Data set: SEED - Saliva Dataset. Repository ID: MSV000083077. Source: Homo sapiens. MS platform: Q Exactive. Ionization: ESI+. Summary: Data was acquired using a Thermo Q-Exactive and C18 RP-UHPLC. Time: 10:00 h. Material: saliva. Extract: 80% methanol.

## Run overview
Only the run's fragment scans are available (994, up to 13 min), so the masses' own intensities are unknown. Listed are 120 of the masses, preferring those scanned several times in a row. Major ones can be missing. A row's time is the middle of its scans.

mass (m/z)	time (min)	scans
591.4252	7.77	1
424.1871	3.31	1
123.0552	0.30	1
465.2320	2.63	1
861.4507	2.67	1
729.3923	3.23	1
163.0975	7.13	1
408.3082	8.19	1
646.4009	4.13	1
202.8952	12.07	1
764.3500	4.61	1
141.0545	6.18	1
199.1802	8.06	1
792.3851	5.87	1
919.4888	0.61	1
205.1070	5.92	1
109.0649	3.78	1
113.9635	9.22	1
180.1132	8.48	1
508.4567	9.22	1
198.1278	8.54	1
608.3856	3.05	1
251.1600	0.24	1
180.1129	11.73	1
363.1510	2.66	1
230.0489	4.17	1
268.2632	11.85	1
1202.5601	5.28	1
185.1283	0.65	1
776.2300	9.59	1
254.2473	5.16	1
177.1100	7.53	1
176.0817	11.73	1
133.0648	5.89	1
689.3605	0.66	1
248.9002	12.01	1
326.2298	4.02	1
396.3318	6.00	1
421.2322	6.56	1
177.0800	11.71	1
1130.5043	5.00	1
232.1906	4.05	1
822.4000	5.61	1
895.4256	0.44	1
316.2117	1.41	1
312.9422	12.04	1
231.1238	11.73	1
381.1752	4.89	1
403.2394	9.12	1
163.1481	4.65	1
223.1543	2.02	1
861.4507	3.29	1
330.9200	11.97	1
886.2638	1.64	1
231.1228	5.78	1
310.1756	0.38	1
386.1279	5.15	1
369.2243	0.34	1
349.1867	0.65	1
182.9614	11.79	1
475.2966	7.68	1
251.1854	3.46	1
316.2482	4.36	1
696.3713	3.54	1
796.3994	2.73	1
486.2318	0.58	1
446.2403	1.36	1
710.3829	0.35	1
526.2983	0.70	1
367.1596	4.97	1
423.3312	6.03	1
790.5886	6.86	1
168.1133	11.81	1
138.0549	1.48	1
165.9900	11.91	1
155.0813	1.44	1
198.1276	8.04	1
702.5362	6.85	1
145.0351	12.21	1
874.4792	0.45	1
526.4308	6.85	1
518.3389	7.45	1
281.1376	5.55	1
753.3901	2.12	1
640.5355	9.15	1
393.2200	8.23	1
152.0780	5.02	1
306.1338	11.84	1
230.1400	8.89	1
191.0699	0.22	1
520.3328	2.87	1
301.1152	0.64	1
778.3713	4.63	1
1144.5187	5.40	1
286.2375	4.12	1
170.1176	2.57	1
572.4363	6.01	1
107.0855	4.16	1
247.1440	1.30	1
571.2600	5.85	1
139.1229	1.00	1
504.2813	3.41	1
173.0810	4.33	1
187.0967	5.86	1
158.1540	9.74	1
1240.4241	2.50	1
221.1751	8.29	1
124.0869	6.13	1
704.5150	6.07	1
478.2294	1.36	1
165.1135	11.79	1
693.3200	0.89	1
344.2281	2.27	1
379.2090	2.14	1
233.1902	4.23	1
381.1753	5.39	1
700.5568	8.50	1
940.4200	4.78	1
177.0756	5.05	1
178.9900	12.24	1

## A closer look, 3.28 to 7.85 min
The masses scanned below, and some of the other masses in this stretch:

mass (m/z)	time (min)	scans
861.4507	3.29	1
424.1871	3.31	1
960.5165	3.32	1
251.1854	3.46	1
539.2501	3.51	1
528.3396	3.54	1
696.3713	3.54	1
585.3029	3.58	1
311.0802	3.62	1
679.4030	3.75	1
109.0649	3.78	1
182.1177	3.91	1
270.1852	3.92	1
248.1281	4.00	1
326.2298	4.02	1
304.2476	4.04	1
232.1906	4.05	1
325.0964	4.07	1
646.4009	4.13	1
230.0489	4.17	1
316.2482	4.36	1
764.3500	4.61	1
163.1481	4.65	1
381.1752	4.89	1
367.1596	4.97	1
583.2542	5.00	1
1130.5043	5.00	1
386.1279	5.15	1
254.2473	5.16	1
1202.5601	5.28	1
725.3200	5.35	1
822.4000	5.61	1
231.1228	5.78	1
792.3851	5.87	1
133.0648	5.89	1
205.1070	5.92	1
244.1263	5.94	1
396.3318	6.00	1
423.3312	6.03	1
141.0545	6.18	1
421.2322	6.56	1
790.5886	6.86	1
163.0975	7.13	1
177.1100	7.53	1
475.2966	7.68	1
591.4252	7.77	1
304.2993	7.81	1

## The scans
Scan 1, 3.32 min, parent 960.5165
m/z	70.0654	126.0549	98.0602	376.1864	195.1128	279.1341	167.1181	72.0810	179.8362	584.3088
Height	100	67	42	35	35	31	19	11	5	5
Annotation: Fragment formulas: 376.1864 C19H26N3O5+, 126.0549 C6H8NO2+, 98.0602 C5H8NO+, 70.0654 C4H8N+. Tentative composition C49H70N9O11+. Confidence 0.58.

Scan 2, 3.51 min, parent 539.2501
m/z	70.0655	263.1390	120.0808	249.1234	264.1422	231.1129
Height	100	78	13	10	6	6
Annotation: Ion formula C28H35N4O7+; adduct and structure open. Confidence 0.99.

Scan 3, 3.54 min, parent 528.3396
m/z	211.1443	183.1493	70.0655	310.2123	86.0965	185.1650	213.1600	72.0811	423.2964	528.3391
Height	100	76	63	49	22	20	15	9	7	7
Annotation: Assigned product ions: 310.2123 C16H28N3O3+, 211.1443 C11H19N2O2+, 183.1493 C10H19N2O+, 70.0655 C4H8N+. C25H46N5O7+; most likely C25H45N5O7 as [M+H]+. No structure assigned. Confidence 1.00. Likely class: Polypeptides.

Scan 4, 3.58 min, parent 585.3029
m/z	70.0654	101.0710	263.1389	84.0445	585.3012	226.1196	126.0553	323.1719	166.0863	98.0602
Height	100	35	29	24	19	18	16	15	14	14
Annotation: C29H41N6O7+; most likely C29H40N6O7 as [M+H]+. No structure assigned. Confidence 1.00. Likely class: Polypeptides.
Structure candidates for C29H40N6O7 [M+H]+, most likely first:
NC(=O)CCC(NC(=O)C1CCCN1C(=O)C1CCCN1)C(=O)N1CCCC1C(=O)NC(Cc1ccccc1)C(=O)O (in silico) (0.22)
other (0.78)

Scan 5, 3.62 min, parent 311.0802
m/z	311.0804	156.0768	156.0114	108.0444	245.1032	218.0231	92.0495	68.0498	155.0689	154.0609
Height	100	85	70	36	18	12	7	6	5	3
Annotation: Assigned product ions: 156.0768 C6H10N3O2+, 156.0114 C6H6NO2S+. [M+H]+ of Sulfadimethoxine (C12H14N4O4S); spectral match. c1cc(N)ccc1S(=O)(=O)Nc1cc(OC)nc(OC)n1 Alternative with the same formula: Sulfadoxine (COc1ncnc(NS(=O)(=O)c2ccc(N)cc2)c1OC).

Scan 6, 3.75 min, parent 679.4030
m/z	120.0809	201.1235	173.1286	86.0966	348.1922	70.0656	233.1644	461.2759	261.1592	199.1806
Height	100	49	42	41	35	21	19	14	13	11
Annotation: C33H55N6O9+; most likely C33H54N6O9 as [M+H]+. No structure assigned. Confidence 0.99.

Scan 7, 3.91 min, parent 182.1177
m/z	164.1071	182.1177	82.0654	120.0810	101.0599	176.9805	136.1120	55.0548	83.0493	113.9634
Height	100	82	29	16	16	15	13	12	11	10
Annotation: Assigned ions: 164.1071 C10H14NO+, 120.0810 C8H10N+, 101.0599 C5H9O2+, 82.0654 C5H8N+. C10H16NO2+; most likely C10H15NO2 as [M+H]+. No structure assigned. Confidence 0.99.
Structure candidates for C10H15NO2 [M+H]+, most likely first:
Cc1cccn1CCCCC(=O)O (in silico) (0.06)
5-(3-methyl-1H-pyrrol-2-yl)pentanoic acid, Cc1cc[nH]c1CCCCC(=O)O (0.05)
5-(3-methylpyrrol-1-yl)pentanoic acid, Cc1ccn(CCCCC(=O)O)c1 (0.05)
other (0.84)

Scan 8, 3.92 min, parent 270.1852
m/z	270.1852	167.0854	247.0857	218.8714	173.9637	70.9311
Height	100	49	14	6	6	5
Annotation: Ion formula C18H24NO+; adduct and structure open. Confidence 0.94.

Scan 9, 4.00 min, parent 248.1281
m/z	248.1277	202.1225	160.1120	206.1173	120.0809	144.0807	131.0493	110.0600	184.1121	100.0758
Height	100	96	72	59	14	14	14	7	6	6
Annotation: C14H18NO3+; most likely C14H17NO3 as [M+H]+. No structure assigned. Confidence 0.99.
Structure candidates for C14H17NO3 [M+H]+, most likely first:
2-(4-oxopent-2-en-2-ylamino)-3-phenylpropanoic acid, CC(=O)C=C(C)NC(Cc1ccccc1)C(=O)O (0.44)
other (0.56)

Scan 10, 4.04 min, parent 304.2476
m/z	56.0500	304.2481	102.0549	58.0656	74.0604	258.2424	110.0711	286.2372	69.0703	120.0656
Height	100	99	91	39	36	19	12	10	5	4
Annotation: C16H34NO4+; most likely C16H33NO4 as [M+H]+. No structure assigned. Confidence 0.83.

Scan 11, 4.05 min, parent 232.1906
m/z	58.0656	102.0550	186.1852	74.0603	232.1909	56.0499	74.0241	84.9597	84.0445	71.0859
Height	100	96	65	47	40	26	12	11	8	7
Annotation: Fragments: 186.1852 C11H24NO+, 102.0550 C4H8NO2+, 58.0656 C3H8N+. C12H26NO3+; most likely C12H25NO3 as [M+H]+. No structure assigned. Confidence 1.00.
Structure candidates for C12H25NO3 [M+H]+, most likely first:
2-amino-4-octoxybutanoic acid, CCCCCCCCOCCC(N)C(=O)O (0.41)
other (0.59)

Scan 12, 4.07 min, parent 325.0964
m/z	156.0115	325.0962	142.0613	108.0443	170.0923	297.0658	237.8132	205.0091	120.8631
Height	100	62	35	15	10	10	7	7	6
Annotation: C13H17N4O4S+; most likely C13H16N4O4S as [M+H]+. No structure assigned. Confidence 0.98.
Structure candidates for C13H16N4O4S [M+H]+, most likely first:
CCOc1nc(NS(=O)(=O)c2ccc(N)cc2)cc(OC)n1 (in silico) (0.09)
CCOc1cc(NS(=O)(=O)c2ccc(N)cc2)nc(OC)n1 (in silico) (0.05)
CCOc1cc(OC)nc(NS(=O)(=O)c2ccc(N)cc2)n1 (in silico) (0.03)
other (0.83)

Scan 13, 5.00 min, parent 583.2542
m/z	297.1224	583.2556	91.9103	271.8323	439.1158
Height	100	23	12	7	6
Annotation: C33H35N4O6+; most likely C33H34N4O6 as [M+H]+. No structure assigned.

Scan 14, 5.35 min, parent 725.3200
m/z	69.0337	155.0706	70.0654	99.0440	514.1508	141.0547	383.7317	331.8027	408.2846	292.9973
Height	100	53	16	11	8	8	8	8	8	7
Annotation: Small ions: 155.0706 C8H11O3+, 141.0547 C7H9O3+, 99.0440 C5H7O2+, 70.0654 C4H8N+, 69.0337 C4H5O+. Formula: undetermined. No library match.

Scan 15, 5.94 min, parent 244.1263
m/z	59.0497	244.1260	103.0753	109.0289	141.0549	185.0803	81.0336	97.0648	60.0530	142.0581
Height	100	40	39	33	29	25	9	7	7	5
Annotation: Tentative composition C12H19O5+. What was isolated is the M+1 isotope of that ion. Confidence 0.62.

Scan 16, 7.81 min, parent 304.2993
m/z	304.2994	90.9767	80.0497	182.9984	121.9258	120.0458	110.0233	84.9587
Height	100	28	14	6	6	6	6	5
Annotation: Tentative composition C21H38N+.

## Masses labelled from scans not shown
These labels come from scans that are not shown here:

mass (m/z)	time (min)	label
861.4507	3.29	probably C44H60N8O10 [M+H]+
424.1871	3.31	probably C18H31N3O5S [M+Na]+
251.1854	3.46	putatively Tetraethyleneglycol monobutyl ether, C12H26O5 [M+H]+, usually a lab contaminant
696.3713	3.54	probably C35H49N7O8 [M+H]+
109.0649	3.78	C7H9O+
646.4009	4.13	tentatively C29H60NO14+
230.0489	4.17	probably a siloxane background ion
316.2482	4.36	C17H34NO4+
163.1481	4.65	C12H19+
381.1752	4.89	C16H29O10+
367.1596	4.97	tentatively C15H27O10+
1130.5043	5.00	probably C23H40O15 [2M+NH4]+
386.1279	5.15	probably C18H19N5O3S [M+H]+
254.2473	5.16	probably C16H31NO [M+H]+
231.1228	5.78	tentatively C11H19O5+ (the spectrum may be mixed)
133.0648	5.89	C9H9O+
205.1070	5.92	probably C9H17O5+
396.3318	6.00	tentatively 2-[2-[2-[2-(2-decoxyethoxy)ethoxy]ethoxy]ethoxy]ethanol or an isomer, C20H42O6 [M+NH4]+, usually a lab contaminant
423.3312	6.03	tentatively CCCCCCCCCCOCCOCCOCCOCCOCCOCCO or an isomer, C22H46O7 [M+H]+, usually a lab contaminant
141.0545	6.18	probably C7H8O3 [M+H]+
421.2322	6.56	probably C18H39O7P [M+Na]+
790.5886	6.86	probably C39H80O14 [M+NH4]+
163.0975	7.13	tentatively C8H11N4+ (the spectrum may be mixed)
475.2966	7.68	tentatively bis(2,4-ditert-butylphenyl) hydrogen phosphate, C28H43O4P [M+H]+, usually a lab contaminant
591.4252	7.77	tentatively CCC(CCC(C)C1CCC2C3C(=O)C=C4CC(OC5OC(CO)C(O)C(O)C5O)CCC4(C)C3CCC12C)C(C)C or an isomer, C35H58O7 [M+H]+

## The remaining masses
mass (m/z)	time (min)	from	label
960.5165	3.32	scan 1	tentatively C49H70N9O11+
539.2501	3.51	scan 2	C28H35N4O7+
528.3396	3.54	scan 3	probably C25H45N5O7 [M+H]+
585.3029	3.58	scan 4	probably C29H40N6O7 [M+H]+
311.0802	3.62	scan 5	putatively Sulfadimethoxine or an isomer, C12H14N4O4S [M+H]+, often an added standard
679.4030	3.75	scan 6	probably C33H54N6O9 [M+H]+
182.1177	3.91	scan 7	probably C10H15NO2 [M+H]+
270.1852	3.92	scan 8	C18H24NO+
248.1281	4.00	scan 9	probably C14H17NO3 [M+H]+
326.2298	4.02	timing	probably [M+Na]+ of the molecule that gives 304.2476 (C16H33NO4)
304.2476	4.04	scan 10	probably C16H33NO4 [M+H]+
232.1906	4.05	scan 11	probably C12H25NO3 [M+H]+
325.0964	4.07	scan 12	probably C13H16N4O4S [M+H]+
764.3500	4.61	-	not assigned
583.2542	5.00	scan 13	probably C33H34N4O6 [M+H]+
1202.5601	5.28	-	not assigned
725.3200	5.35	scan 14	not assigned
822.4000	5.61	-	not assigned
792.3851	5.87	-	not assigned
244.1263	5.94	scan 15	perhaps an isotope peak of C12H19O5+
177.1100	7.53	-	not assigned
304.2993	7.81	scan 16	tentatively C21H38N+

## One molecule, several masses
- At 4.04 min, 2 masses probably come from one molecule, C16H33NO4: 304.2476 [M+H]+ and 326.2298 [M+Na]+.